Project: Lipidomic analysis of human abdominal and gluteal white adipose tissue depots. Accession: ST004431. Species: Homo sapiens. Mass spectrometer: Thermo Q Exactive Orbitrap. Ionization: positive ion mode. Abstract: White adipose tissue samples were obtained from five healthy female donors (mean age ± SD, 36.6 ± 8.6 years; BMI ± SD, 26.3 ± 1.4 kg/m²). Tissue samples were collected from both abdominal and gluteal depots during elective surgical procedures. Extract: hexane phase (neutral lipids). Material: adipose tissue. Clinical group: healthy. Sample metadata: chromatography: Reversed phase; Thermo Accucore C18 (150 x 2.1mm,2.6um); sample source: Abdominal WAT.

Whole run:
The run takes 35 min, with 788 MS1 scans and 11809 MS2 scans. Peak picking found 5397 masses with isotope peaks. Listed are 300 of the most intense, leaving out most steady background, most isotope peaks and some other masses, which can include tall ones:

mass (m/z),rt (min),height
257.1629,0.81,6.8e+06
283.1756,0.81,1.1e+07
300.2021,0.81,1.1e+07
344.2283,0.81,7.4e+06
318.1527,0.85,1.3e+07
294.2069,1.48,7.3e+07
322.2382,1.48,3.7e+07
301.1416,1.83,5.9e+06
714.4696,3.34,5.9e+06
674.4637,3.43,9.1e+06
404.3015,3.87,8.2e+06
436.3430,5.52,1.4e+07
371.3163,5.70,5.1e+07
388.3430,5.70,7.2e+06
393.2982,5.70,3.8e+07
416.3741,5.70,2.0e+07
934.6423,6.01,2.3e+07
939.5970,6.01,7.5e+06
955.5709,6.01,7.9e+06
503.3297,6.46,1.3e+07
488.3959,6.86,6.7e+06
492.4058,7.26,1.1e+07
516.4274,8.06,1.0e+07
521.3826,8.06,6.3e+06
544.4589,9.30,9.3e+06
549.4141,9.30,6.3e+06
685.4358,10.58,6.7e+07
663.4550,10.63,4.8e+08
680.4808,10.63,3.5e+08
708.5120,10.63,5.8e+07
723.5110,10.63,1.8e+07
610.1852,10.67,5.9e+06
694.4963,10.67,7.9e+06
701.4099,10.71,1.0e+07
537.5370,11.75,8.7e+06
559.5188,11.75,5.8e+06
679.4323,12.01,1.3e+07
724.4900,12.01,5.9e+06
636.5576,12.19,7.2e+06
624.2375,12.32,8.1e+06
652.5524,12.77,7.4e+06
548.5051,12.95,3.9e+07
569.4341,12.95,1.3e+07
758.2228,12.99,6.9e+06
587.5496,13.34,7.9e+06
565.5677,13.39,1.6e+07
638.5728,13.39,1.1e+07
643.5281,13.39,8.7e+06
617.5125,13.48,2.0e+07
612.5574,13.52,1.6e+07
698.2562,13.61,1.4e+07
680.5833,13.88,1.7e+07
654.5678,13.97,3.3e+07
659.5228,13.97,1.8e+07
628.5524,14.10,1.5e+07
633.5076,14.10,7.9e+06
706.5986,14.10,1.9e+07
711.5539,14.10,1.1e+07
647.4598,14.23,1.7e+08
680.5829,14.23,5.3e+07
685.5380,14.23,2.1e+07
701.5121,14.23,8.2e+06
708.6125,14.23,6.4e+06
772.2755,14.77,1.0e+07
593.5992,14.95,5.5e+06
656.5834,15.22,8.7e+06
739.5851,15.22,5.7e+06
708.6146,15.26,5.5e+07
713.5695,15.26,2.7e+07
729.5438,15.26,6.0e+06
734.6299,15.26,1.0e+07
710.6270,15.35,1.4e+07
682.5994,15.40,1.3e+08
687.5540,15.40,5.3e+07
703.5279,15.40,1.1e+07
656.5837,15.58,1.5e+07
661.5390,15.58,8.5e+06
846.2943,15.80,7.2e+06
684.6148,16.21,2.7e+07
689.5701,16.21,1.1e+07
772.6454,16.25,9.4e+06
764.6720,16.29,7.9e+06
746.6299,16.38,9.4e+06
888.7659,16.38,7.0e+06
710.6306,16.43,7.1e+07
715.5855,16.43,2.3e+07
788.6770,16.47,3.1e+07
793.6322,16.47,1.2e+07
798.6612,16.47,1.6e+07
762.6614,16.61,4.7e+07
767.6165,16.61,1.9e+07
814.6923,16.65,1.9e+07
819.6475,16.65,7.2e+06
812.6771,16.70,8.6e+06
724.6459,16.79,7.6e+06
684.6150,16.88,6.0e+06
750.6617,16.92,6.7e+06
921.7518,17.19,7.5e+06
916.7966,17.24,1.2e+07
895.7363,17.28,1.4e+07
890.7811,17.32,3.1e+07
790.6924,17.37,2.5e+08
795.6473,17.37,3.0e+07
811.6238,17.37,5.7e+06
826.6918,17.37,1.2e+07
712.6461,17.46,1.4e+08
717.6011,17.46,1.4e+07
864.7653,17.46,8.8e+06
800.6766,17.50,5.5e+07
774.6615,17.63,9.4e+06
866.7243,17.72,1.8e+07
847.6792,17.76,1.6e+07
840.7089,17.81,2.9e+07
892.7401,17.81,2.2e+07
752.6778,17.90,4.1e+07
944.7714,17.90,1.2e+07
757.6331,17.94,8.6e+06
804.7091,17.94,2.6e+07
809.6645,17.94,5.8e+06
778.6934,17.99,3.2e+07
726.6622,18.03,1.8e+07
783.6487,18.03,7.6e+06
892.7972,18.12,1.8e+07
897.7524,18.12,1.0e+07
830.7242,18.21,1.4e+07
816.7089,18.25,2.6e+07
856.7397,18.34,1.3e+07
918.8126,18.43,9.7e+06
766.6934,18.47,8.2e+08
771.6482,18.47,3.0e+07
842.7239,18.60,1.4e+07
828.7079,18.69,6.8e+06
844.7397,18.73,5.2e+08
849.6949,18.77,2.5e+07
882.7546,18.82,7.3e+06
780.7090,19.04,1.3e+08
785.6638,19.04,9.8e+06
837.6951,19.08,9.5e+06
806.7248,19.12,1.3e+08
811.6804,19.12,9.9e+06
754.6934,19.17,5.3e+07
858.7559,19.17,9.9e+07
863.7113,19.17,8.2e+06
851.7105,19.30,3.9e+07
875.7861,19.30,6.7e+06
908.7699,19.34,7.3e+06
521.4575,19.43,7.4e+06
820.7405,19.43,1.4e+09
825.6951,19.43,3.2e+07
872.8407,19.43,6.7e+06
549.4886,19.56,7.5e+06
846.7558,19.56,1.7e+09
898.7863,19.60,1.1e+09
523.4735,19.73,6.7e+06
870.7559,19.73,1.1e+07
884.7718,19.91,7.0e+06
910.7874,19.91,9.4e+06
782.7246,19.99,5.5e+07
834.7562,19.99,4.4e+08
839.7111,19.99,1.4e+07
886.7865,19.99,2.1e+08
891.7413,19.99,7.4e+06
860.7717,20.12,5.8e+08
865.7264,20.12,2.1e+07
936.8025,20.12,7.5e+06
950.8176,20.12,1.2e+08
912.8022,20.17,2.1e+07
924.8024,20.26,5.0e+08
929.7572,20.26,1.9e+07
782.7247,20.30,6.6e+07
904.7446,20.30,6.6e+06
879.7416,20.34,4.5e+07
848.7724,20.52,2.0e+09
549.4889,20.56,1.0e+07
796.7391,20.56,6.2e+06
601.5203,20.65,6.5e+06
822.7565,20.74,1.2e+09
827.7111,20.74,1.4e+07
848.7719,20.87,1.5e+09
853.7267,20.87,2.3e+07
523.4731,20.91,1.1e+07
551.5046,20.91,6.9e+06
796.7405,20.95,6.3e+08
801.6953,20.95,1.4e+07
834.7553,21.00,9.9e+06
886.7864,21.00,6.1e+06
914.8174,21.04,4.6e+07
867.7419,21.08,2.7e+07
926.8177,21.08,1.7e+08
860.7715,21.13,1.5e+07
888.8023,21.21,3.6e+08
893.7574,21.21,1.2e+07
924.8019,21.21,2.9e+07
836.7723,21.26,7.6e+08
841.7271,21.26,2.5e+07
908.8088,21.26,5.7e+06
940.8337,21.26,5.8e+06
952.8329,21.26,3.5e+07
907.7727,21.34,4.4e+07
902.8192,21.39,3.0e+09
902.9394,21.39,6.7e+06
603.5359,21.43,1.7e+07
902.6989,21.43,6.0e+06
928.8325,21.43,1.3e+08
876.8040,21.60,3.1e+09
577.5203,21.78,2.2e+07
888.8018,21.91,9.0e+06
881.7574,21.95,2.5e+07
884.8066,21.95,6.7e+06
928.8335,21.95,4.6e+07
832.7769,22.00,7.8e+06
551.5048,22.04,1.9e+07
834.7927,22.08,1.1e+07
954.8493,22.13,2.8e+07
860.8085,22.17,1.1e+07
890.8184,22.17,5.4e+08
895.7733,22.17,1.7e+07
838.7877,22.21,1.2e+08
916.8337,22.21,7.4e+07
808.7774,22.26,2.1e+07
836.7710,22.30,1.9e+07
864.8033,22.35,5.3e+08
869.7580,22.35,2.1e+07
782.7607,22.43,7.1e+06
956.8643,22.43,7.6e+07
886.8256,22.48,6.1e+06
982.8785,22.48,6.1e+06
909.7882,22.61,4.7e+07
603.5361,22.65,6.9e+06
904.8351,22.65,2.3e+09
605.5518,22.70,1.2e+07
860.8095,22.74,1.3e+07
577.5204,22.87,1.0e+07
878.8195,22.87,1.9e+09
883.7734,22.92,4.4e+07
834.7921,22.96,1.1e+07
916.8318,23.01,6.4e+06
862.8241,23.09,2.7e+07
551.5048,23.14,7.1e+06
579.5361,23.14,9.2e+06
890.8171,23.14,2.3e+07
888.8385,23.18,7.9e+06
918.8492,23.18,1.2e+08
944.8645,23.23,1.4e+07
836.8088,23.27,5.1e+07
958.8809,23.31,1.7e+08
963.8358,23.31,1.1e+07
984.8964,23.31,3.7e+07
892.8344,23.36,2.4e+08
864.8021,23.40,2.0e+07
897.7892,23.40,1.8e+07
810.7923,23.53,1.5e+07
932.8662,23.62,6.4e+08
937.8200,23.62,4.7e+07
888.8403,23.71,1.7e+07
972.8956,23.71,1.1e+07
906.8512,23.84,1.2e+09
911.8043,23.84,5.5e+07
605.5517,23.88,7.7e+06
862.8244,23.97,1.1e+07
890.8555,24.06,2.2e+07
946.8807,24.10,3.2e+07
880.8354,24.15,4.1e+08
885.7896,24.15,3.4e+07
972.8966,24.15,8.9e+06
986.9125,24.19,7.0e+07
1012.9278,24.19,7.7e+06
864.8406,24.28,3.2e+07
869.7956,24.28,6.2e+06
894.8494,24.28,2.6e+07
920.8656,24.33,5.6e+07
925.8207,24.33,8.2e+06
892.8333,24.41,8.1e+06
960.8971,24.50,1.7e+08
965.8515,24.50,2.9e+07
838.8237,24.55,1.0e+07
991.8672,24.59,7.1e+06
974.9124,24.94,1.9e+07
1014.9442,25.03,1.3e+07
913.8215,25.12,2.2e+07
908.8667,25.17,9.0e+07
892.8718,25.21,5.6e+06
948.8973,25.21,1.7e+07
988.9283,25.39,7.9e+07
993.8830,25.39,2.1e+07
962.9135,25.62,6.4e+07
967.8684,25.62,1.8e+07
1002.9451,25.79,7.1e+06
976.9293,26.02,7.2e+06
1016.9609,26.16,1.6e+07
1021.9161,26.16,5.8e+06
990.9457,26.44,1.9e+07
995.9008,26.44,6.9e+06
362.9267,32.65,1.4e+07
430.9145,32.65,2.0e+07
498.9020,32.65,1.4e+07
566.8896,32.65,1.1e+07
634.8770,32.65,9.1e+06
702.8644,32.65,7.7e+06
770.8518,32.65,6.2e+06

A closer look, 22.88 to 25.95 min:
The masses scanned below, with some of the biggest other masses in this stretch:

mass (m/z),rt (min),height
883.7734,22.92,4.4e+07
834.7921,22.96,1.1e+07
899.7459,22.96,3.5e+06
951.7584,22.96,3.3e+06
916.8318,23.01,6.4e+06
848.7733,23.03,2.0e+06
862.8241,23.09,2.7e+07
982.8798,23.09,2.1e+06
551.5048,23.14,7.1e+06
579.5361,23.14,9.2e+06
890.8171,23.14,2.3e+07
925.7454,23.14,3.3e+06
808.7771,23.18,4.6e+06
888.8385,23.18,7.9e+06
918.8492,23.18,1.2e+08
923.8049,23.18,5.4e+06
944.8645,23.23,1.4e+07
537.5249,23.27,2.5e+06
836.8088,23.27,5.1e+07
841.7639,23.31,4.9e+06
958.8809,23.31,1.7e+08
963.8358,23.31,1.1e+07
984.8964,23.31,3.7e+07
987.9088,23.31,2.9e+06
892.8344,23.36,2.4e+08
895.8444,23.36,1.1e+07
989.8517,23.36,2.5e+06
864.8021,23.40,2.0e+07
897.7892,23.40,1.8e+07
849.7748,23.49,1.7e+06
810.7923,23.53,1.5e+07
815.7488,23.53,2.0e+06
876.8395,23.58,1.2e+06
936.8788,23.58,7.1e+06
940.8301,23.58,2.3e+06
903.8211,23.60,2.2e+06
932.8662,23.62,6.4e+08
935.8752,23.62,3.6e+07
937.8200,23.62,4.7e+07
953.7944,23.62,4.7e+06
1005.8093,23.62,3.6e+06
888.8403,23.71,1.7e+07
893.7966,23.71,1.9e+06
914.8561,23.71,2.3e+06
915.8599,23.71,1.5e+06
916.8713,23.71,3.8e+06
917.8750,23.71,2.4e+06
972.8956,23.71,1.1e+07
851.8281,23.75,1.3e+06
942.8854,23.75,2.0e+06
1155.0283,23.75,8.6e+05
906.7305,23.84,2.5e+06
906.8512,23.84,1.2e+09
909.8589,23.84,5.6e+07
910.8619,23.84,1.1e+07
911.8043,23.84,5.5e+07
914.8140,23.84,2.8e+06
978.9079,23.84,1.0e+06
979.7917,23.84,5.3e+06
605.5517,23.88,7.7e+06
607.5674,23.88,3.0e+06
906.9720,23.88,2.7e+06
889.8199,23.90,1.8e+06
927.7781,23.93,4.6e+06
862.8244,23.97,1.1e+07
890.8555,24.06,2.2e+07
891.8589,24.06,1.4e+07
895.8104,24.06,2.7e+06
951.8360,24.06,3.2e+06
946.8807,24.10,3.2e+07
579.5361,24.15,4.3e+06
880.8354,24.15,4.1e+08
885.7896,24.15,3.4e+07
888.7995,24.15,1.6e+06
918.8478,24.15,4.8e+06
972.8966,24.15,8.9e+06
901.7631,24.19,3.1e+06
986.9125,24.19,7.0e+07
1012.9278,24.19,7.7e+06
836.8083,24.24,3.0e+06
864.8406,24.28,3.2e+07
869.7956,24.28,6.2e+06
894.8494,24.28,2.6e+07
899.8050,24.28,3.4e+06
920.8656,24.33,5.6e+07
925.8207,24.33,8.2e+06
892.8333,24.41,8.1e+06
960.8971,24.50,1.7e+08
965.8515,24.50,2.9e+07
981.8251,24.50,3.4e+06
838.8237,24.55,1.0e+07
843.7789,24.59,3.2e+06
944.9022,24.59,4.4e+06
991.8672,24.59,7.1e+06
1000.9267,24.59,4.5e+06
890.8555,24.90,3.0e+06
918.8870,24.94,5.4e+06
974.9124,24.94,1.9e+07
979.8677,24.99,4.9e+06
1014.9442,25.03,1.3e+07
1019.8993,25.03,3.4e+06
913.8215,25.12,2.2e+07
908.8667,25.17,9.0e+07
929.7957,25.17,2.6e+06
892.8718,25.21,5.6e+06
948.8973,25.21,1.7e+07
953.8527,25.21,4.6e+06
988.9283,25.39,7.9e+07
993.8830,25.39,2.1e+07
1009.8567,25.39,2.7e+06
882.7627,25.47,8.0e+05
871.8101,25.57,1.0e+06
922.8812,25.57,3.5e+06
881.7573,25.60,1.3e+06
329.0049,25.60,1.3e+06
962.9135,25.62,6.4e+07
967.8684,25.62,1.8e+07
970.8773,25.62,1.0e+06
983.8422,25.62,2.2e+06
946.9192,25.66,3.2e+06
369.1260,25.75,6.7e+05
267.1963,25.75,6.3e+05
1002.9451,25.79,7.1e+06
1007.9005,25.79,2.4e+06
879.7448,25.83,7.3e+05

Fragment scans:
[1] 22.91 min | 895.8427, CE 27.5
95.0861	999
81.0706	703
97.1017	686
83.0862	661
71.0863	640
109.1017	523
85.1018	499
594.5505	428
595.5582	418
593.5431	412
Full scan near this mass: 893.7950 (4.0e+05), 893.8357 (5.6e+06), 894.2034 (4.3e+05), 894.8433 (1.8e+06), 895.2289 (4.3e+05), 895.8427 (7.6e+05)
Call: Best ion formula, uncertain: C55H111N2O6+. This ion alone may not settle the call. Confidence 0.89.
Assigned peaks: 71.0863: C5H11+; 81.0706: C6H9+; 83.0862: C6H11+; 85.1018: C6H13+; 95.0861: C7H11+; 97.1017: C7H13+; 109.1017: C8H13+; 594.5505: C37H72NO4+

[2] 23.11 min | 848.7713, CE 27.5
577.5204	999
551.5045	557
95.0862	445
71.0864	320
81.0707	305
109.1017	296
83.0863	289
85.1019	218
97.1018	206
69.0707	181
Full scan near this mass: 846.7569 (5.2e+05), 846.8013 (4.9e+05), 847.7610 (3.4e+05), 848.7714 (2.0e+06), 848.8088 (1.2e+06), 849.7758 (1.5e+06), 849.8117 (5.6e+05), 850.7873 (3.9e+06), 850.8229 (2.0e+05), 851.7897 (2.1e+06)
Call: Ion C53H102NO6+, likely [M+NH4]+ of C53H98O6; structure open. Confidence 0.98. Likely class: Glycerolipids.
Assigned peaks: 69.0707: C5H9+; 71.0864: C5H11+; 81.0707: C6H9+; 83.0863: C6H11+; 85.1019: C6H13+; 95.0862: C7H11+; 97.1018: C7H13+; 109.1017: C8H13+; 551.5045: C35H67O4+; 577.5204: C37H69O4+

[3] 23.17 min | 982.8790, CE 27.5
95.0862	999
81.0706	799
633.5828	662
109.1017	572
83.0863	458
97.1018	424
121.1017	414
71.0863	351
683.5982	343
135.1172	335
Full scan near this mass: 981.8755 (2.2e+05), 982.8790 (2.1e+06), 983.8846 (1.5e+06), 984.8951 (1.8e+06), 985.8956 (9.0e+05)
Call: Best ion formula, uncertain: C63H116NO6+.
Assigned peaks: 71.0863: C5H11+; 81.0706: C6H9+; 83.0863: C6H11+; 95.0862: C7H11+; 97.1018: C7H13+; 109.1017: C8H13+; 633.5828: C41H77O4+

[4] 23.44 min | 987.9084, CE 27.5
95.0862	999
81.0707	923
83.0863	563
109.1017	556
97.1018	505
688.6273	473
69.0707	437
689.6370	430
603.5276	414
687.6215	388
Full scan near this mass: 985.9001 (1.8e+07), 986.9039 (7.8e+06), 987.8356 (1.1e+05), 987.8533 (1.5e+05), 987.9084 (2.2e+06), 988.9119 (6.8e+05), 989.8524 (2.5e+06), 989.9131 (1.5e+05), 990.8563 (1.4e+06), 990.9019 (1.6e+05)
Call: Composition C62H119N2O6+; not identified further. This ion alone may not settle the call. Confidence 0.91.
Assigned peaks: 69.0707: C5H9+; 81.0707: C6H9+; 83.0863: C6H11+; 95.0862: C7H11+; 97.1018: C7H13+; 109.1017: C8H13+; 687.6215: C44H81NO4+•; 688.6273: C44H82NO4+; 689.6370: C44H83NO4+•

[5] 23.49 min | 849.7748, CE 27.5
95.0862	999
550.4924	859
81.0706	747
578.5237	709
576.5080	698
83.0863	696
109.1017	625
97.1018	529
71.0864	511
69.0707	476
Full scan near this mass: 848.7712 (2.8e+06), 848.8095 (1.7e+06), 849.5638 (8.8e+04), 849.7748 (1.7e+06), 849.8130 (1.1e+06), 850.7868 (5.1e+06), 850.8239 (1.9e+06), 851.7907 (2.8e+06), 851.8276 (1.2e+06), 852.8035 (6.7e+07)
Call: Best ion formula, uncertain: C53H102NO6+.

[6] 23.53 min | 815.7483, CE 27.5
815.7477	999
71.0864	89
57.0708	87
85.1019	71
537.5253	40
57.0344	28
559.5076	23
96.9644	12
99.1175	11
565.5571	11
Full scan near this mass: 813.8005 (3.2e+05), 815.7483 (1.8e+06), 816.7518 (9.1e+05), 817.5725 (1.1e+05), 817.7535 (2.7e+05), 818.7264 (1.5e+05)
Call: Best ion formula, uncertain: C51H100NaO5+.
Assigned peaks: 57.0344: C3H5O+; 57.0708: C4H9+; 71.0864: C5H11+; 85.1019: C6H13+; 99.1175: C7H15+; 537.5253: C35H69O3+; 559.5076: C35H68NaO3+; 565.5571: C37H73O3+; 815.7477: precursor

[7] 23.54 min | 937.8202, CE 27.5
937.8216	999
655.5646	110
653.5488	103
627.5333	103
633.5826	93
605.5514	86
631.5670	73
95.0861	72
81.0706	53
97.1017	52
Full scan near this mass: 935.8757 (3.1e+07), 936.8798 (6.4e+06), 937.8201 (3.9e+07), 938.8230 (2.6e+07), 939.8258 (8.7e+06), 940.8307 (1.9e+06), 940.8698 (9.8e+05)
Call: Ion C59H110NaO6+, likely [M+Na]+ of C59H110O6; structure open. Confidence 0.88. Likely class: Glycerolipids.
Assigned peaks: 81.0706: C6H9+; 95.0861: C7H11+; 97.1017: C7H13+; 627.5333: C39H72NaO4+; 655.5646: C41H76NaO4+; 937.8216: precursor

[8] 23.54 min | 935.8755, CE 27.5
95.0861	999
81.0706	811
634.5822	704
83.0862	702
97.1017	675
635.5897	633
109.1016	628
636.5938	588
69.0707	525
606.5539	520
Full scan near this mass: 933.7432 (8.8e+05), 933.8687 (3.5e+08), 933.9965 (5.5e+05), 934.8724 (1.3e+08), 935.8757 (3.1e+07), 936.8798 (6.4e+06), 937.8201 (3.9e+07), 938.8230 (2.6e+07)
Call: Best ion formula, uncertain: C58H115N2O6+. This ion alone may not settle the call. Confidence 0.90.
Assigned peaks: 69.0707: C5H9+; 81.0706: C6H9+; 83.0862: C6H11+; 95.0861: C7H11+; 97.1017: C7H13+; 109.1016: C8H13+; 634.5822: C40H76NO4+; 636.5938: C40H78NO4+

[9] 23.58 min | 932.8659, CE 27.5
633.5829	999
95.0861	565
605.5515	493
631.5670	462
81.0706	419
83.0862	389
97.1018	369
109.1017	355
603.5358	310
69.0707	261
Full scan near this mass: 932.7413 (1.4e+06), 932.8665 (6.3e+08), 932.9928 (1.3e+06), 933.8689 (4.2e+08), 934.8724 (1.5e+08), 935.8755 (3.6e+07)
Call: Elutes with scan 7, and together they fit one molecule, C59H110O6, as [M+Na]+ there and [M+NH4]+ here. triacylglycerol; TG 56:2; C59H110O6; [M+NH4]+.
Assigned peaks: 69.0707: C5H9+; 81.0706: C6H9+; 83.0862: C6H11+; 95.0861: C7H11+; 97.1018: C7H13+; 109.1017: C8H13+; 603.5358: C39H71O4+; 605.5515: C39H73O4+; 631.5670: C41H75O4+; 633.5829: C41H77O4+

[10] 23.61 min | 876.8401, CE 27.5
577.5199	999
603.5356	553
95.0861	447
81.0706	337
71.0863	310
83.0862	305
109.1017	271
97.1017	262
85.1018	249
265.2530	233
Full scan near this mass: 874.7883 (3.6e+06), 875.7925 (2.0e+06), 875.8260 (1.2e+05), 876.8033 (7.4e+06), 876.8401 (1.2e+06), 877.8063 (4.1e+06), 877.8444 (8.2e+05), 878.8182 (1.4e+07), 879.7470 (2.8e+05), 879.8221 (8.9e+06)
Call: Ion C56H110NO5+, likely [M+NH4]+ of C56H106O5; structure open. Confidence 0.92. Likely class: Glycerolipids. The spectrum may be mixed.
Assigned peaks: 71.0863: C5H11+; 81.0706: C6H9+; 83.0862: C6H11+; 85.1018: C6H13+; 95.0861: C7H11+; 97.1017: C7H13+; 109.1017: C8H13+; 265.2530: C18H33O+; 577.5199: C37H69O4+

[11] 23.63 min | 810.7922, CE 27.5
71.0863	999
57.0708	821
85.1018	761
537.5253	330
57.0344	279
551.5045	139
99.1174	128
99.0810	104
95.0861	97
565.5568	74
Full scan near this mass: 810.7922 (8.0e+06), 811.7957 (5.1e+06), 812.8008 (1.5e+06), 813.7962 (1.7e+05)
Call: Ion C51H104NO5+, likely [M+NH4]+ of C51H100O5; structure open. Confidence 0.89. Likely class: Glycerolipids.
Assigned peaks: 57.0344: C3H5O+; 57.0708: C4H9+; 71.0863: C5H11+; 85.1018: C6H13+; 95.0861: C7H11+; 99.0810: C6H11O+; 99.1174: C7H15+; 537.5253: C35H69O3+; 565.5568: C37H73O3+

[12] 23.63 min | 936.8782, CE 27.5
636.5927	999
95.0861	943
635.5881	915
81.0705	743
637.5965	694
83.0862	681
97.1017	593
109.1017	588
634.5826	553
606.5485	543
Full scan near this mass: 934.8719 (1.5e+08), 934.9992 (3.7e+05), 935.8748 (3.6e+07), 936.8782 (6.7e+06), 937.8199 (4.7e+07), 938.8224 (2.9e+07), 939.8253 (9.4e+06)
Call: By mass alone: 109.1017 C8H13+, 97.1017 C7H13+, 95.0861 C7H11+, 83.0862 C6H11+, 81.0705 C6H9+.

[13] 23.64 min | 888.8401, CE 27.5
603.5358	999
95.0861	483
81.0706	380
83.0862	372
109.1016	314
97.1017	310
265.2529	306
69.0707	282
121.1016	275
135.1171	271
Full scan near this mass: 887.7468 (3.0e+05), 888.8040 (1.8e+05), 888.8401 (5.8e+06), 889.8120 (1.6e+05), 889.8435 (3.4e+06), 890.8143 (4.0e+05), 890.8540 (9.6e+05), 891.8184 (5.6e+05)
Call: Best ion formula, uncertain: C57H110NO5+.
Assigned peaks: 69.0707: C5H9+; 81.0706: C6H9+; 83.0862: C6H11+; 95.0861: C7H11+; 97.1017: C7H13+; 109.1016: C8H13+; 603.5358: C39H71O4+

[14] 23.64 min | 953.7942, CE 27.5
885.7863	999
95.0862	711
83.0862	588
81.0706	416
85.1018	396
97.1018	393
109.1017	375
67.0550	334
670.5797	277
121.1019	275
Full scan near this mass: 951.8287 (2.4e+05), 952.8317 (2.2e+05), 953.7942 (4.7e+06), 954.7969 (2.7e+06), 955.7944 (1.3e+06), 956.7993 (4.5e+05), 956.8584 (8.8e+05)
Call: Comes out with scan 9, and together they fit one molecule, C59H110O6, as [M+NH4]+ there and [M+K]+ here. That would make the ion C59H110KO6+.
Assigned peaks: 67.0550: C5H7+; 81.0706: C6H9+; 83.0862: C6H11+; 85.1018: C6H13+; 95.0862: C7H11+; 97.1018: C7H13+; 109.1017: C8H13+

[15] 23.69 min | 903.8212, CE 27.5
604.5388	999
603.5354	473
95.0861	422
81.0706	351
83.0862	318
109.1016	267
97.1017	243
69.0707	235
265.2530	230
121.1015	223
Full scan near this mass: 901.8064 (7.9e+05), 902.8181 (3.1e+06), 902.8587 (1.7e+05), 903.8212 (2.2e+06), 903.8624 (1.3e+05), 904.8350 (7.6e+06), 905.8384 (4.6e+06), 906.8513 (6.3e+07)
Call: Composition C57H108NO6+; not identified further. Confidence 0.98. Likely class: Glycerolipids. What was isolated is the M+1 isotope of that ion.

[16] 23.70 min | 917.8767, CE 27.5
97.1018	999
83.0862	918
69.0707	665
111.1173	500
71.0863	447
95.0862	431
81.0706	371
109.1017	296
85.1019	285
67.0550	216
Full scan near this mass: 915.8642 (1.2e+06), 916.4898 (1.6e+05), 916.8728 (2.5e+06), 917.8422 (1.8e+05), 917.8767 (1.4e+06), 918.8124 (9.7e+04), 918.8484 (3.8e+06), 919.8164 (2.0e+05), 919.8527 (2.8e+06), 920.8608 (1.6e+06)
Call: Best ion formula, uncertain: C59H114NO5+.

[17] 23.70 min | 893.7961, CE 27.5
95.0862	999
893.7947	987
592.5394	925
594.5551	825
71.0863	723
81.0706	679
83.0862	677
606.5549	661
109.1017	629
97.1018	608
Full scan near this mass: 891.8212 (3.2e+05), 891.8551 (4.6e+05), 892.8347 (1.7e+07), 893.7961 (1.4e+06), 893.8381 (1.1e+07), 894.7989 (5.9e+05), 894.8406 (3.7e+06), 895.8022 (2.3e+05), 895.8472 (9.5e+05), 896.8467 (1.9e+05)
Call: Best ion formula, uncertain: C57H106NaO5+. The spectrum may be mixed.
Assigned peaks: 71.0863: C5H11+; 81.0706: C6H9+; 83.0862: C6H11+; 95.0862: C7H11+; 97.1018: C7H13+; 109.1017: C8H13+; 893.7947: precursor

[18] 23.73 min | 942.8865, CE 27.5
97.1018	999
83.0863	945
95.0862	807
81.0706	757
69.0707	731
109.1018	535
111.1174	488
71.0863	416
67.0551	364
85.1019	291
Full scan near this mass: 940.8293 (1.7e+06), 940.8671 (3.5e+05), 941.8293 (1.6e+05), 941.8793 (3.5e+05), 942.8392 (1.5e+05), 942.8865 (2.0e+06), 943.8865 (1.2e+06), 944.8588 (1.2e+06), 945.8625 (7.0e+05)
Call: Best ion formula, uncertain: C61H116NO5+.
Assigned peaks: 67.0551: C5H7+; 69.0707: C5H9+; 71.0863: C5H11+; 81.0706: C6H9+; 83.0863: C6H11+; 85.1019: C6H13+; 95.0862: C7H11+; 97.1018: C7H13+; 109.1018: C8H13+; 111.1174: C8H15+

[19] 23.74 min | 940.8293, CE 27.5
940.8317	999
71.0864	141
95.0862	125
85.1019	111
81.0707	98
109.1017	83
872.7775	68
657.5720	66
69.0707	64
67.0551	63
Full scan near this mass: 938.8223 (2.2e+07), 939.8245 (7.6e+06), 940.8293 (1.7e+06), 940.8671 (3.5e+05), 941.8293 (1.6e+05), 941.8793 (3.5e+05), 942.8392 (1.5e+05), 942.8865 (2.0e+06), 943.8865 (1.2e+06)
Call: Best ion formula, uncertain: C58H111NNaO6+. This ion alone may not settle the call. Confidence 0.66.
Assigned peaks: 67.0551: C5H7+; 69.0707: C5H9+; 71.0864: C5H11+; 81.0707: C6H9+; 85.1019: C6H13+; 95.0862: C7H11+; 109.1017: C8H13+; 940.8317: precursor

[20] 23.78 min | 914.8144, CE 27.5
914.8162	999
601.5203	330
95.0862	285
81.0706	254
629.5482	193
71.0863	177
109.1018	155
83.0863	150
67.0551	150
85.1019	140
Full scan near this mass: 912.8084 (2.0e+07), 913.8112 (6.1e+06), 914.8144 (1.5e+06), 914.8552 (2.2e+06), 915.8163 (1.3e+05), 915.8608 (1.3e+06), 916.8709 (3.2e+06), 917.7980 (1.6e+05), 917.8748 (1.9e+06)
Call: Best ion formula, uncertain: C56H109NNaO6+. This ion alone may not settle the call. Confidence 0.83. The spectrum may be mixed.
Assigned peaks: 67.0551: C5H7+; 71.0863: C5H11+; 81.0706: C6H9+; 83.0863: C6H11+; 85.1019: C6H13+; 95.0862: C7H11+; 109.1018: C8H13+; 601.5203: C37H70NaO4+; 914.8162: precursor

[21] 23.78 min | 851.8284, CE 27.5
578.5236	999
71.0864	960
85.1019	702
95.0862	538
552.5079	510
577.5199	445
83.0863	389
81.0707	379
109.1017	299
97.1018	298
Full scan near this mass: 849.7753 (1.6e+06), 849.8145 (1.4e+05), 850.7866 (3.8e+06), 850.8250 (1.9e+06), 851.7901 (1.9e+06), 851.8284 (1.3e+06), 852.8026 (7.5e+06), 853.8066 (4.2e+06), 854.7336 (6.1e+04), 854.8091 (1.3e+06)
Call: Best ion formula, uncertain: C54H108NO5+. What was isolated is the M+1 isotope of that ion. Confidence 0.78. The spectrum may be mixed.

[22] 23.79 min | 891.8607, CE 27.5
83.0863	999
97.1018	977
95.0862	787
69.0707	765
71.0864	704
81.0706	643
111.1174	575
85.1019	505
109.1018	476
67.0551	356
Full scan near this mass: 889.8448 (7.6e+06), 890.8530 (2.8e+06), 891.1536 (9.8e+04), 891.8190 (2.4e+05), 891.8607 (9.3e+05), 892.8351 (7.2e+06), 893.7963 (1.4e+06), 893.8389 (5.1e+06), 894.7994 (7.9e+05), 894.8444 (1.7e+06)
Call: Best ion formula, uncertain: C57H112NO5+. What was isolated is the M+1 isotope of that ion. Confidence 0.87.

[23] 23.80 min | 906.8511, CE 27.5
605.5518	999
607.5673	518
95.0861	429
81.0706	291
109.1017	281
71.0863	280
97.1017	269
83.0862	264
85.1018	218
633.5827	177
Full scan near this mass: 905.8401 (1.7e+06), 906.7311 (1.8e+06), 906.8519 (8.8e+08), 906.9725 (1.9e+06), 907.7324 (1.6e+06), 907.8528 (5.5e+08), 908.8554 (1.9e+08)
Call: [M+NH4]+ of TG 54:1, C57H108O6 (rule-based lipid annotation).
Assigned peaks: 71.0863: C5H11+; 81.0706: C6H9+; 83.0862: C6H11+; 85.1018: C6H13+; 95.0861: C7H11+; 97.1017: C7H13+; 109.1017: C8H13+; 605.5518: C39H73O4+; 607.5673: C39H75O4+; 633.5827: C41H77O4+

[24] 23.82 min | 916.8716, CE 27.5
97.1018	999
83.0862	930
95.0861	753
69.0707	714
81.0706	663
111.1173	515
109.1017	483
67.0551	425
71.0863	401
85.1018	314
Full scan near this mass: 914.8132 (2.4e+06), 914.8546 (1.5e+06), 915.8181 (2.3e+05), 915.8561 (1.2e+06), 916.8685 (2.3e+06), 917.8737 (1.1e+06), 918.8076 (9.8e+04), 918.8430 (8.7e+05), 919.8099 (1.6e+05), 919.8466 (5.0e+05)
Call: Best ion formula, uncertain: C59H114NO5+.
Assigned peaks: 67.0551: C5H7+; 69.0707: C5H9+; 71.0863: C5H11+; 81.0706: C6H9+; 83.0862: C6H11+; 85.1018: C6H13+; 95.0861: C7H11+; 97.1018: C7H13+; 109.1017: C8H13+; 111.1173: C8H15+

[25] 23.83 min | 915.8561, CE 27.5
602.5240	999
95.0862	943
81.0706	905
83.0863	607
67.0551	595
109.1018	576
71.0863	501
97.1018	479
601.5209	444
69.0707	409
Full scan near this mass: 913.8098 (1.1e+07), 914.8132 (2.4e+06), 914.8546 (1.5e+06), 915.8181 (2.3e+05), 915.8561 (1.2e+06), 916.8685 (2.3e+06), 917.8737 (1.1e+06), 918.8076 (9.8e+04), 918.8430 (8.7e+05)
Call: Best ion formula, uncertain: C59H112NO5+. What was isolated is the M+1 isotope of that ion. Confidence 0.78.

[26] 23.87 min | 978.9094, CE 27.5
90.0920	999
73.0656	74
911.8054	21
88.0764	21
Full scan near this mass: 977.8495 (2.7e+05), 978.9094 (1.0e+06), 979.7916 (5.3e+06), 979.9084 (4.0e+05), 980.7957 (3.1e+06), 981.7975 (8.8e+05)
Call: By mass alone: 90.0920 C4H12NO+, 73.0656 C4H9O+.

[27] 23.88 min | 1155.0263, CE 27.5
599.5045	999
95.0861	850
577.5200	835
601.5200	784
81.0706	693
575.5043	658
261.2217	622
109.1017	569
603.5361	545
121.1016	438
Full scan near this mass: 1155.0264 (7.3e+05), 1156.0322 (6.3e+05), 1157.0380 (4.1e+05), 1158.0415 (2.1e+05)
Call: Composition C73H136NO8+; not identified further. Confidence 0.92. Likely class: Glycerolipids.
Assigned peaks: 81.0706: C6H9+; 95.0861: C7H11+; 109.1017: C8H13+; 261.2217: C18H29O+

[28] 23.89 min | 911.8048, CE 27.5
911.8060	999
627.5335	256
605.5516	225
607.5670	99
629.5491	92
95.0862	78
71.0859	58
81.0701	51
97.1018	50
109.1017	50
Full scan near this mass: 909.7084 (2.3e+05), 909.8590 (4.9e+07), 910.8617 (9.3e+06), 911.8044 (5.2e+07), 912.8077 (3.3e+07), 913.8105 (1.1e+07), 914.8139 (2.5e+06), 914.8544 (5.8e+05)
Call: Appears at about the same time as scan 23, and the two masses fit one molecule, C57H108O6, as [M+NH4]+ there and [M+Na]+ here. So this ion is probably C57H108NaO6+.
Assigned peaks: 71.0859: C5H11+; 81.0701: C6H9+; 95.0862: C7H11+; 97.1018: C7H13+; 109.1017: C8H13+; 627.5335: C39H72NaO4+; 629.5491: C39H74NaO4+; 911.8060: precursor

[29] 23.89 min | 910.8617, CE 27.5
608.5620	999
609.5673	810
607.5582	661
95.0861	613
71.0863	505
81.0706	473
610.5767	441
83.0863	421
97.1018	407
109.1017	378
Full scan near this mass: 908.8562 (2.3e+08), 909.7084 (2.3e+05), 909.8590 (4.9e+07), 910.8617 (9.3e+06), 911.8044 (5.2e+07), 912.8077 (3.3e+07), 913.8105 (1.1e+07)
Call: By mass alone: 109.1017 C8H13+, 97.1018 C7H13+, 95.0861 C7H11+, 83.0863 C6H11+, 81.0706 C6H9+, 71.0863 C5H11+.

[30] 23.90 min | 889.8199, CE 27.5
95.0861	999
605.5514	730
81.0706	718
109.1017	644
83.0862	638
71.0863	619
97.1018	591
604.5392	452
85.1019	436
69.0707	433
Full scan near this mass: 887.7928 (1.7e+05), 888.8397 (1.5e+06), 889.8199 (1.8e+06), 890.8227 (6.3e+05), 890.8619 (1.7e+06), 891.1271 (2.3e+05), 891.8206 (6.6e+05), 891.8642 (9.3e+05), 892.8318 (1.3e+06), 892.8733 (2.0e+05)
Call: Best ion formula, uncertain: C57H109O6+.
Assigned peaks: 69.0707: C5H9+; 71.0863: C5H11+; 81.0706: C6H9+; 83.0862: C6H11+; 85.1019: C6H13+; 95.0861: C7H11+; 97.1018: C7H13+; 109.1017: C8H13+; 605.5514: C39H73O4+

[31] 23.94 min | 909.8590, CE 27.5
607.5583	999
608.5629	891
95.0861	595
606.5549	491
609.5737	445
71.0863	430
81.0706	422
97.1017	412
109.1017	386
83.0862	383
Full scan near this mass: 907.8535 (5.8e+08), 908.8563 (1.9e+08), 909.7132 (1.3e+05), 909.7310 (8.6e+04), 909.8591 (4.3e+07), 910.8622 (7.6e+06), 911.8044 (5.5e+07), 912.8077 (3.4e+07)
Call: Best ion formula, uncertain: C56H113N2O6+. This ion alone may not settle the call. Confidence 0.81.
Assigned peaks: 71.0863: C5H11+; 81.0706: C6H9+; 83.0862: C6H11+; 95.0861: C7H11+; 97.1017: C7H13+; 109.1017: C8H13+; 608.5629: C38H74NO4+

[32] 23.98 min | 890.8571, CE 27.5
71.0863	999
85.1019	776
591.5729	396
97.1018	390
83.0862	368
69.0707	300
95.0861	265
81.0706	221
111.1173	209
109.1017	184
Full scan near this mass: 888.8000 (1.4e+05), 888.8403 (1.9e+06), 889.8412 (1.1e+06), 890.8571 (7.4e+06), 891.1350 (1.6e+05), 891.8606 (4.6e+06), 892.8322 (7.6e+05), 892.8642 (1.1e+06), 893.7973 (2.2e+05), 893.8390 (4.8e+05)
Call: Best ion formula, uncertain: C57H112NO5+.
Assigned peaks: 69.0707: C5H9+; 71.0863: C5H11+; 81.0706: C6H9+; 83.0862: C6H11+; 85.1019: C6H13+; 95.0861: C7H11+; 97.1018: C7H13+; 109.1017: C8H13+; 111.1173: C8H15+; 591.5729: C39H75O3+

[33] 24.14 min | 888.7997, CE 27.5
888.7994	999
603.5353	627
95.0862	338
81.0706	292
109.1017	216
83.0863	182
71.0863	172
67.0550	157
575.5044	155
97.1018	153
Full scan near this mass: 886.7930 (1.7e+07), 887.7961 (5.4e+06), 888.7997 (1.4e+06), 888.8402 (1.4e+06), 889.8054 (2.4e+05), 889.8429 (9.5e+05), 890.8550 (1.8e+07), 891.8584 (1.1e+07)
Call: By mass alone: 109.1017 C8H13+, 97.1018 C7H13+, 95.0862 C7H11+, 83.0863 C6H11+, 81.0706 C6H9+, 71.0863 C5H11+, 67.0550 C5H7+. The spectrum may be mixed.

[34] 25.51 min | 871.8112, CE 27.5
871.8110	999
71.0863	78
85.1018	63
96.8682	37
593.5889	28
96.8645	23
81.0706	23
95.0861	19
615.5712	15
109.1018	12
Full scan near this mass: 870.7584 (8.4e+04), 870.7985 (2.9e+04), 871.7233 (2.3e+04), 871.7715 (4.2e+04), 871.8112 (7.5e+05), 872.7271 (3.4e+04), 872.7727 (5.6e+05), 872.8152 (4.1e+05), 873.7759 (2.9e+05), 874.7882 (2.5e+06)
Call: Best ion formula, uncertain: C55H108NaO5+. Confidence 0.59. Likely class: Glycerolipids.
Assigned peaks: 71.0863: C5H11+; 81.0706: C6H9+; 85.1018: C6H13+; 95.0861: C7H11+; 109.1018: C8H13+; 593.5889: C39H77O3+; 615.5712: C39H76NaO3+; 871.8110: precursor

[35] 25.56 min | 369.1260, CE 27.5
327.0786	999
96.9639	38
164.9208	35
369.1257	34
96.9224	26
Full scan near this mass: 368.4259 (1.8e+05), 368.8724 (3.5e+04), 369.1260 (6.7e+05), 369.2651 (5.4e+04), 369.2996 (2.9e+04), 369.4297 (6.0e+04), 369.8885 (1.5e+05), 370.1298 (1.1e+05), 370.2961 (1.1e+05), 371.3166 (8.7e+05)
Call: [M+H]+ of C21H21O4P; best candidate, uncertain: 2-Isopropylphenyl diphenyl phosphate, CC(C)c1ccccc1OP(=O)(Oc1ccccc1)Oc1ccccc1. Confidence 0.56. Likely class: Organic phosphoric acids and derivatives.
Possible structures for C21H21O4P [M+H]+ (probability): 2-Isopropylphenyl diphenyl phosphate, CC(C)c1ccccc1OP(=O)(Oc1ccccc1)Oc1ccccc1: 56%; diphenyl (4-propan-2-ylphenyl) phosphate, CC(C)c1ccc(OP(=O)(Oc2ccccc2)Oc2ccccc2)cc1: 16%; not listed: 28%
Assigned peaks: 327.0786: C18H16O4P+; 369.1257: precursor

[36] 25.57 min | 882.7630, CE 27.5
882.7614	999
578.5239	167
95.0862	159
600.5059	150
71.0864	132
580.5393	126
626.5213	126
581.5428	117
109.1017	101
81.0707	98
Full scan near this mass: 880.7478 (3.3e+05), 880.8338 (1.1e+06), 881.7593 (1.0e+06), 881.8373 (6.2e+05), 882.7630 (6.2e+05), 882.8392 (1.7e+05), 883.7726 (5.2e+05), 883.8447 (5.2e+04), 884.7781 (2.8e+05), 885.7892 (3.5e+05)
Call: Composition C55H102NaO6+; not identified further. Confidence 0.94. Likely class: Glycerolipids. What was isolated is the M+1 isotope of that ion.

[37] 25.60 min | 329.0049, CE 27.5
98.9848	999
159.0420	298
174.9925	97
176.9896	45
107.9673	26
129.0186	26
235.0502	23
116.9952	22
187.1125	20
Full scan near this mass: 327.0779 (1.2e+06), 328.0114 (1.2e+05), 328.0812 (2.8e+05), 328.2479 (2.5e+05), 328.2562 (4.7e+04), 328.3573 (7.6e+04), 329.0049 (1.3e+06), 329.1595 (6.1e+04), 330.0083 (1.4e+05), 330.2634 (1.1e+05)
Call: Best ion formula, uncertain: C9H19Cl3O4P+. Confidence 0.80. Likely class: Organic phosphoric acids and derivatives. What was isolated is the M+2 isotope of that ion.

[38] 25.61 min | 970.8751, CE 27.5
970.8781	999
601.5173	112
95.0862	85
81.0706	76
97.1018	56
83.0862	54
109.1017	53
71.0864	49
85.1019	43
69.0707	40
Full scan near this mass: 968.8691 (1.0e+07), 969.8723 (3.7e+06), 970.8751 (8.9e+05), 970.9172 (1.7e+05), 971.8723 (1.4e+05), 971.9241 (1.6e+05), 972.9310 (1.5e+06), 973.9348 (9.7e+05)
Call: By mass alone: 109.1017 C8H13+, 97.1018 C7H13+, 95.0862 C7H11+, 85.1019 C6H13+, 83.0862 C6H11+, 81.0706 C6H9+, 71.0864 C5H11+, 69.0707 C5H9+.

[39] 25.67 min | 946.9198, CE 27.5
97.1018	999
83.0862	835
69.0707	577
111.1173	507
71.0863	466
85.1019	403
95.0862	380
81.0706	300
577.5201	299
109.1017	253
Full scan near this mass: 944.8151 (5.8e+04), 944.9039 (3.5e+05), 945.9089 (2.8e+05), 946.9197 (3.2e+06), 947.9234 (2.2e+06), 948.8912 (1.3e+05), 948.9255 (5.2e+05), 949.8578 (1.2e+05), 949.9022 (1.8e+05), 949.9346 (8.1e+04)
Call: Best ion formula, uncertain: C61H120NO5+.
Assigned peaks: 69.0707: C5H9+; 71.0863: C5H11+; 81.0706: C6H9+; 83.0862: C6H11+; 85.1019: C6H13+; 95.0862: C7H11+; 97.1018: C7H13+; 109.1017: C8H13+; 111.1173: C8H15+; 577.5201: C37H69O4+

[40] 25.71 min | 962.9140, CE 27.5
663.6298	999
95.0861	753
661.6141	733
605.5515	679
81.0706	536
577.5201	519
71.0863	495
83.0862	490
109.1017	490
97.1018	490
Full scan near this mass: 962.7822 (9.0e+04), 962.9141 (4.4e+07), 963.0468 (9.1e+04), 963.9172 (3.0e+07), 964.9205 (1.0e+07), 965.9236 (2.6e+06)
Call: Level 3: TG 58:1 | C61H116O6 | [M+NH4]+.
Assigned peaks: 71.0863: C5H11+; 81.0706: C6H9+; 83.0862: C6H11+; 95.0861: C7H11+; 97.1018: C7H13+; 109.1017: C8H13+; 577.5201: C37H69O4+; 605.5515: C39H73O4+; 661.6141: C43H81O4+; 663.6298: C43H83O4+

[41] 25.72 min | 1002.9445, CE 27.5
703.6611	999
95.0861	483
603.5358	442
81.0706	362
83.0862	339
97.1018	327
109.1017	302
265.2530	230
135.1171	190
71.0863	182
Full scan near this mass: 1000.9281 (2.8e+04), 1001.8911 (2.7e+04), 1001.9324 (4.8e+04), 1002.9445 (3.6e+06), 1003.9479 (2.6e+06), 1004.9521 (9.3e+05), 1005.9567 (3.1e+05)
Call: Level 3: TG 61:2 | C64H120O6 | [M+NH4]+. Sum composition; the individual chains are not resolved.
Assigned peaks: 71.0863: C5H11+; 81.0706: C6H9+; 83.0862: C6H11+; 95.0861: C7H11+; 97.1018: C7H13+; 109.1017: C8H13+; 265.2530: C18H33O+; 603.5358: C39H71O4+; 703.6611: C46H87O4+

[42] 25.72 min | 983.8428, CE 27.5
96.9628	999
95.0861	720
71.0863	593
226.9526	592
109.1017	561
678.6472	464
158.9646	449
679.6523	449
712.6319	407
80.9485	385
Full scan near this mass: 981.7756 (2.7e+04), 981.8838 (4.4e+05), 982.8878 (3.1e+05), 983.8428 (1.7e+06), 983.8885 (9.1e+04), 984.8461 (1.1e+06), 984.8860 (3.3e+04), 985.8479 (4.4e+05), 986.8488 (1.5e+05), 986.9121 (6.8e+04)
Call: Comes out with scan 40, and the two masses fit one molecule, C61H116O6, as [M+NH4]+ there and [M+K]+ here. So this ion is probably C61H116KO6+.

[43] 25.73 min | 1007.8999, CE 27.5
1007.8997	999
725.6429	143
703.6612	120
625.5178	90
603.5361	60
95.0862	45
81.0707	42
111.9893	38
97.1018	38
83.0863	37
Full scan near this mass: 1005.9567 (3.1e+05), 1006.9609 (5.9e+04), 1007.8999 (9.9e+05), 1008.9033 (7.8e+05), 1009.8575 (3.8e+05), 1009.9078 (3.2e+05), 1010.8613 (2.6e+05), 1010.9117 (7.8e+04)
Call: Comes out with scan 41, and the two masses fit one molecule, C64H120O6, as [M+NH4]+ there and [M+Na]+ here. So this ion is probably C64H120NaO6+.
Assigned peaks: 81.0707: C6H9+; 83.0863: C6H11+; 95.0862: C7H11+; 97.1018: C7H13+; 625.5178: C39H70NaO4+; 725.6429: C46H86NaO4+; 1007.8997: precursor

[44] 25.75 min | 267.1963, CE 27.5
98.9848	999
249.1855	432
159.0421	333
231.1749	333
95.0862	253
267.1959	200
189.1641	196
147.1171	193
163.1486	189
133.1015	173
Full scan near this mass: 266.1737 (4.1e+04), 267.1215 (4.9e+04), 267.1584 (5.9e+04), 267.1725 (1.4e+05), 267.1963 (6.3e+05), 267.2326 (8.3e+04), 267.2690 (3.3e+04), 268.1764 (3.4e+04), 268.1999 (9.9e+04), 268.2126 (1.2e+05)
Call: Composition C16H27O3+; not identified further. Confidence 0.96.
Assigned peaks: 95.0862: C7H11+; 133.1015: C10H13+; 147.1171: C11H15+; 163.1486: C12H19+; 189.1641: C14H21+; 231.1749: C16H23O+; 249.1855: C16H25O2+; 267.1959: precursor

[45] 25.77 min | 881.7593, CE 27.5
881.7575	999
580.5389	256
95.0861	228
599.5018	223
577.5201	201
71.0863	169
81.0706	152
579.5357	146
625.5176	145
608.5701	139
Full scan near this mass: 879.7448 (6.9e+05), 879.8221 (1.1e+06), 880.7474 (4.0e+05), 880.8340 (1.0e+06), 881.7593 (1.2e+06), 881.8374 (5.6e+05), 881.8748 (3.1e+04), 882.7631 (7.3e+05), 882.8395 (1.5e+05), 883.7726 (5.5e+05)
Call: Best ion formula, uncertain: C55H102NaO6+. Confidence 0.73. Likely class: Glycerolipids.
Assigned peaks: 71.0863: C5H11+; 81.0706: C6H9+; 95.0861: C7H11+; 599.5018: C37H68NaO4+; 625.5176: C39H70NaO4+; 881.7575: precursor

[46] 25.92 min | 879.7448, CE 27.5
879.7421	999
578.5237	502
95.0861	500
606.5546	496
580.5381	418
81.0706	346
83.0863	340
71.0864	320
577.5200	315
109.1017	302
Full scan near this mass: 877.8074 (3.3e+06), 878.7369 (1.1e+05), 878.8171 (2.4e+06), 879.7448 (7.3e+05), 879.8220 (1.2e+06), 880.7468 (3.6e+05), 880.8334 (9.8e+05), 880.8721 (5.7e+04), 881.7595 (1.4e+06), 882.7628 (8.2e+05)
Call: Best ion formula, uncertain: C55H100NaO6+. Confidence 0.86. Likely class: Glycerolipids. This scan alone may not settle the call. The spectrum may be mixed.
Assigned peaks: 71.0864: C5H11+; 81.0706: C6H9+; 83.0863: C6H11+; 95.0861: C7H11+; 109.1017: C8H13+; 879.7421: precursor

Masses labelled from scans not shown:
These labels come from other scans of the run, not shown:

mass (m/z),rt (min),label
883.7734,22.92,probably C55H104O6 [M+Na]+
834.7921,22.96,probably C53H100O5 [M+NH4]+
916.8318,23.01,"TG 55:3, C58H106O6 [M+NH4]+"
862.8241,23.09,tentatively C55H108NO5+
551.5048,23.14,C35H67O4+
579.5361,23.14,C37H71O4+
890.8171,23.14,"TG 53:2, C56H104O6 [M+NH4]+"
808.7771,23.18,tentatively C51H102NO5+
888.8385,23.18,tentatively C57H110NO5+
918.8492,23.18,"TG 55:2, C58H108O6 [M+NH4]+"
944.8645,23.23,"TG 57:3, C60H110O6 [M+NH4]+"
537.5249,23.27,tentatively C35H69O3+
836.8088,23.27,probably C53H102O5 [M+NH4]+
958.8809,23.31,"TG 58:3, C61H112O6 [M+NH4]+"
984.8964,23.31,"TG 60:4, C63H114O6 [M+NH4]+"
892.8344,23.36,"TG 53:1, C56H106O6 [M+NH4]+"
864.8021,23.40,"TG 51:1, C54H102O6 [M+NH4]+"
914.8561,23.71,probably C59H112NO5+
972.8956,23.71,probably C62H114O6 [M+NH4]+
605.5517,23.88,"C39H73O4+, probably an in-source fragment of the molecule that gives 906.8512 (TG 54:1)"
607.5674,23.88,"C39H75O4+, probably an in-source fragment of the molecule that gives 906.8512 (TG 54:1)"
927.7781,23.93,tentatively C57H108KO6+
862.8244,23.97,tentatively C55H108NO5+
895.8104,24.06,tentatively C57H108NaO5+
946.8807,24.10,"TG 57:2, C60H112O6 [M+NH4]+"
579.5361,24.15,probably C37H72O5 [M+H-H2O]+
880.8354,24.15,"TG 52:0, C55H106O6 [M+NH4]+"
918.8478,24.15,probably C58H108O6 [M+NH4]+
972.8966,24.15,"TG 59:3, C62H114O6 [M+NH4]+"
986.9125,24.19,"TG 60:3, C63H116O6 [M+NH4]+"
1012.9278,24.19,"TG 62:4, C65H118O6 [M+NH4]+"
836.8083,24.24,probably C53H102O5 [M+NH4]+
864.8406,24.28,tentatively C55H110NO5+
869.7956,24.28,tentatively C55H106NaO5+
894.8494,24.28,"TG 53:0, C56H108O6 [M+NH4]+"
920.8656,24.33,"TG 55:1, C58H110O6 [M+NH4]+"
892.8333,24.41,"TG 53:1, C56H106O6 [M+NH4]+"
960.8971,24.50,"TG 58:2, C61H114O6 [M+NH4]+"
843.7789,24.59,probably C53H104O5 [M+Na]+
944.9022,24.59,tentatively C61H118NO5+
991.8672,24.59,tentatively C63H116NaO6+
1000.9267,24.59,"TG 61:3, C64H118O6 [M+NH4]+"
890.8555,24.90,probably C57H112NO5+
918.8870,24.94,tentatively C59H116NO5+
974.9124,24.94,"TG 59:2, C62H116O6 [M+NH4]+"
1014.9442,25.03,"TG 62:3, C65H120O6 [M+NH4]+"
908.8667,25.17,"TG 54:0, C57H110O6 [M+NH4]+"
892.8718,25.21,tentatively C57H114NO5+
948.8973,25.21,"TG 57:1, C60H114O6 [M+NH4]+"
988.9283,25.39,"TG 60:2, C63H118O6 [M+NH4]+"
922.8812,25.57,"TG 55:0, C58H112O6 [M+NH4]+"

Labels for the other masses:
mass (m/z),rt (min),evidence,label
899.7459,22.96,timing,probably [M+K]+ of the molecule that gives 883.7734 (C55H104O6)
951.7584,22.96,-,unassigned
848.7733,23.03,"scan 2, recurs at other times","probably C53H98O6 [M+NH4]+ (perhaps background, or a peak's tail)"
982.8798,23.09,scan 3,tentatively C63H116NO6+
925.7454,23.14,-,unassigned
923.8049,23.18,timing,probably [M+Na]+ of the molecule that gives 918.8492 (TG 55:2)
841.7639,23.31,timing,probably [M+Na]+ of the molecule that gives 836.8088 (C53H102O5)
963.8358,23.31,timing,probably [M+Na]+ of the molecule that gives 958.8809 (TG 58:3)
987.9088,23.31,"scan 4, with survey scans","probably an isotope peak of 984.8964, and not the ion that its scan alone suggests"
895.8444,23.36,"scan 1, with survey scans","probably an isotope peak of 892.8344, and not the ion that its scan alone suggests"
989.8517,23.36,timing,probably [M+Na]+ of the molecule that gives 984.8964 (TG 60:4)
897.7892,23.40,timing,probably [M+Na]+ of the molecule that gives 892.8344 (TG 53:1)
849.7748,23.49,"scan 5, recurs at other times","perhaps an isotope peak of C53H102NO6+ (perhaps background, or a peak's tail)"
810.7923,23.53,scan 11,probably C51H100O5 [M+NH4]+
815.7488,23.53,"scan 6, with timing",probably [M+Na]+ of the molecule that gives 810.7923 (C51H100O5)
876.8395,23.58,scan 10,probably C56H106O5 [M+NH4]+ (the spectrum may be mixed)
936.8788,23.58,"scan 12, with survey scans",probably an isotope peak of 932.8662
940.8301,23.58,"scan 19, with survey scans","probably an isotope peak of 937.8200, and not the ion that its scan alone suggests"
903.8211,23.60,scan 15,perhaps an isotope peak of C57H108NO6+
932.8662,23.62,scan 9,"TG 56:2, C59H110O6 [M+NH4]+"
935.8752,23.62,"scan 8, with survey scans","probably an isotope peak of 932.8662, and not the ion that its scan alone suggests"
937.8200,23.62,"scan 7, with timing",probably [M+Na]+ of the molecule that gives 932.8662 (TG 56:2)
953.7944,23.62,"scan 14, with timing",probably [M+K]+ of the molecule that gives 932.8662 (TG 56:2)
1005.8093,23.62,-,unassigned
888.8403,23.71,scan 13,tentatively C57H110NO5+
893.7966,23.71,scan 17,tentatively C57H106NaO5+ (the spectrum may be mixed)
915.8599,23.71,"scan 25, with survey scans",probably an isotope peak of 914.8561
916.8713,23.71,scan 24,tentatively C59H114NO5+
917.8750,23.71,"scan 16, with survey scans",probably an isotope peak of 916.8713
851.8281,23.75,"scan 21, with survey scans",probably an isotope peak of 850.8248
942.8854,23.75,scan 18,tentatively C61H116NO5+
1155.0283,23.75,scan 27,C73H136NO8+
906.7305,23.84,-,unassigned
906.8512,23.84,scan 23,"TG 54:1, C57H108O6 [M+NH4]+"
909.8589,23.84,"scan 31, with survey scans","probably an isotope peak of 906.8512, and not the ion that its scan alone suggests"
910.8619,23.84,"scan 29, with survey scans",probably an isotope peak of 906.8512
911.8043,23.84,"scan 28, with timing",probably [M+Na]+ of the molecule that gives 906.8512 (TG 54:1)
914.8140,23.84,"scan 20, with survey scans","probably an isotope peak of 911.8043, and not the ion that its scan alone suggests"
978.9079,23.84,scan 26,unassigned
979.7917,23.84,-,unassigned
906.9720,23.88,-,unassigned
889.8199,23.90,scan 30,tentatively C57H109O6+
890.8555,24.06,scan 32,tentatively C57H112NO5+
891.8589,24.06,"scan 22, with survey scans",probably an isotope peak of 890.8555
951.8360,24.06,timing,probably [M+Na]+ of the molecule that gives 946.8807 (TG 57:2)
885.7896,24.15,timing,probably [M+Na]+ of the molecule that gives 880.8354 (TG 52:0)
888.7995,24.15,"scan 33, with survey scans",probably an isotope peak of 885.7896
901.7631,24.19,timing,probably [M+K]+ of the molecule that gives 880.8354 (TG 52:0)
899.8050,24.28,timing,probably [M+Na]+ of the molecule that gives 894.8494 (TG 53:0)
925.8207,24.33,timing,probably [M+Na]+ of the molecule that gives 920.8656 (TG 55:1)
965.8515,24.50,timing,probably [M+Na]+ of the molecule that gives 960.8971 (TG 58:2)
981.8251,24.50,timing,probably [M+K]+ of the molecule that gives 960.8971 (TG 58:2)
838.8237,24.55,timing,probably [M+NH4]+ of the molecule that gives 843.7789 (C53H104O5)
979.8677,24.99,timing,probably [M+Na]+ of the molecule that gives 974.9124 (TG 59:2)
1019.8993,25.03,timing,probably [M+Na]+ of the molecule that gives 1014.9442 (TG 62:3)
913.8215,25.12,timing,probably [M+Na]+ of the molecule that gives 908.8667 (TG 54:0)
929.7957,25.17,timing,probably [M+K]+ of the molecule that gives 908.8667 (TG 54:0)
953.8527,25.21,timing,probably [M+Na]+ of the molecule that gives 948.8973 (TG 57:1)
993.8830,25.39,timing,probably [M+Na]+ of the molecule that gives 988.9283 (TG 60:2)
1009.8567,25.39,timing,probably [M+K]+ of the molecule that gives 988.9283 (TG 60:2)
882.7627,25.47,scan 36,perhaps an isotope peak of C55H102NaO6+
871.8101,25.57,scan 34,tentatively C55H108NaO5+
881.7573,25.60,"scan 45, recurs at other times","tentatively C55H102NaO6+ (perhaps background, or a peak's tail)"
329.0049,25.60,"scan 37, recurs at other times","perhaps an isotope peak of C9H19Cl3O4P+ (perhaps background, or a peak's tail)"
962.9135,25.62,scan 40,"TG 58:1, C61H116O6 [M+NH4]+"
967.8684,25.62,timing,probably [M+Na]+ of the molecule that gives 962.9135 (TG 58:1)
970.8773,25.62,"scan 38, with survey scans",probably an isotope peak of 967.8684
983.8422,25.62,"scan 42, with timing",probably [M+K]+ of the molecule that gives 962.9135 (TG 58:1)
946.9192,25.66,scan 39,tentatively C61H120NO5+
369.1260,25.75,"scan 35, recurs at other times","tentatively 2-Isopropylphenyl diphenyl phosphate, C21H21O4P [M+H]+, usually a lab contaminant (perhaps background, or a peak's tail)"
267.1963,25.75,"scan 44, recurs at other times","C16H27O3+ (perhaps background, or a peak's tail)"
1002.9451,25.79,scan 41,"TG 61:2, C64H120O6 [M+NH4]+"
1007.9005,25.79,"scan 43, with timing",probably [M+Na]+ of the molecule that gives 1002.9451 (TG 61:2)
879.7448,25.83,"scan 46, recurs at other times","tentatively C55H100NaO6+ (the spectrum may be mixed) (perhaps background, or a peak's tail)"

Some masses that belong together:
- At 22.92 min, 2 masses probably come from one molecule, C55H104O6: 883.7734 [M+Na]+ and 899.7459 [M+K]+.
- At 23.18 min, 2 masses probably come from one molecule, TG 55:2 (C58H108O6): 918.8492 [M+NH4]+ and 923.8049 [M+Na]+.
- At 23.27 min, 2 masses probably come from one molecule, C53H102O5: 836.8088 [M+NH4]+ and 841.7639 [M+Na]+.
- At 23.31 min, 2 masses probably come from one molecule, TG 58:3 (C61H112O6): 958.8809 [M+NH4]+ and 963.8358 [M+Na]+.
- At 23.31 min, 2 masses probably come from one molecule, TG 60:4 (C63H114O6): 984.8964 [M+NH4]+ and 989.8517 [M+Na]+.
- At 23.36 min, 2 masses probably come from one molecule, TG 53:1 (C56H106O6): 892.8344 [M+NH4]+ and 897.7892 [M+Na]+.
- At 23.53 min, 2 masses probably come from one molecule, C51H100O5: 810.7923 [M+NH4]+ and 815.7488 [M+Na]+.
- At 23.62 min, 3 masses probably come from one molecule, TG 56:2 (C59H110O6): 932.8662 [M+NH4]+, 937.8200 [M+Na]+ and 953.7944 [M+K]+.
- At 23.84 min, 4 masses probably come from one molecule, TG 54:1 (C57H108O6): 906.8512 [M+NH4]+, 911.8043 [M+Na]+, 605.5517 fragment and 607.5674 fragment.
- At 24.10 min, 2 masses probably come from one molecule, TG 57:2 (C60H112O6): 946.8807 [M+NH4]+ and 951.8360 [M+Na]+.
- At 24.15 min, 3 masses probably come from one molecule, TG 52:0 (C55H106O6): 880.8354 [M+NH4]+, 885.7896 [M+Na]+ and 901.7631 [M+K]+.
- At 24.28 min, 2 masses probably come from one molecule, TG 53:0 (C56H108O6): 894.8494 [M+NH4]+ and 899.8050 [M+Na]+.
- At 24.33 min, 2 masses probably come from one molecule, TG 55:1 (C58H110O6): 920.8656 [M+NH4]+ and 925.8207 [M+Na]+.
- At 24.50 min, 3 masses probably come from one molecule, TG 58:2 (C61H114O6): 960.8971 [M+NH4]+, 965.8515 [M+Na]+ and 981.8251 [M+K]+.
- At 24.59 min, 2 masses probably come from one molecule, C53H104O5: 843.7789 [M+Na]+ and 838.8237 [M+NH4]+.
- At 24.94 min, 2 masses probably come from one molecule, TG 59:2 (C62H116O6): 974.9124 [M+NH4]+ and 979.8677 [M+Na]+.
- At 25.03 min, 2 masses probably come from one molecule, TG 62:3 (C65H120O6): 1014.9442 [M+NH4]+ and 1019.8993 [M+Na]+.
- At 25.17 min, 3 masses probably come from one molecule, TG 54:0 (C57H110O6): 908.8667 [M+NH4]+, 913.8215 [M+Na]+ and 929.7957 [M+K]+.
- At 25.21 min, 2 masses probably come from one molecule, TG 57:1 (C60H114O6): 948.8973 [M+NH4]+ and 953.8527 [M+Na]+.
- At 25.39 min, 3 masses probably come from one molecule, TG 60:2 (C63H118O6): 988.9283 [M+NH4]+, 993.8830 [M+Na]+ and 1009.8567 [M+K]+.
- At 25.62 min, 3 masses probably come from one molecule, TG 58:1 (C61H116O6): 962.9135 [M+NH4]+, 967.8684 [M+Na]+ and 983.8422 [M+K]+.
- At 25.79 min, 2 masses probably come from one molecule, TG 61:2 (C64H120O6): 1002.9451 [M+NH4]+ and 1007.9005 [M+Na]+.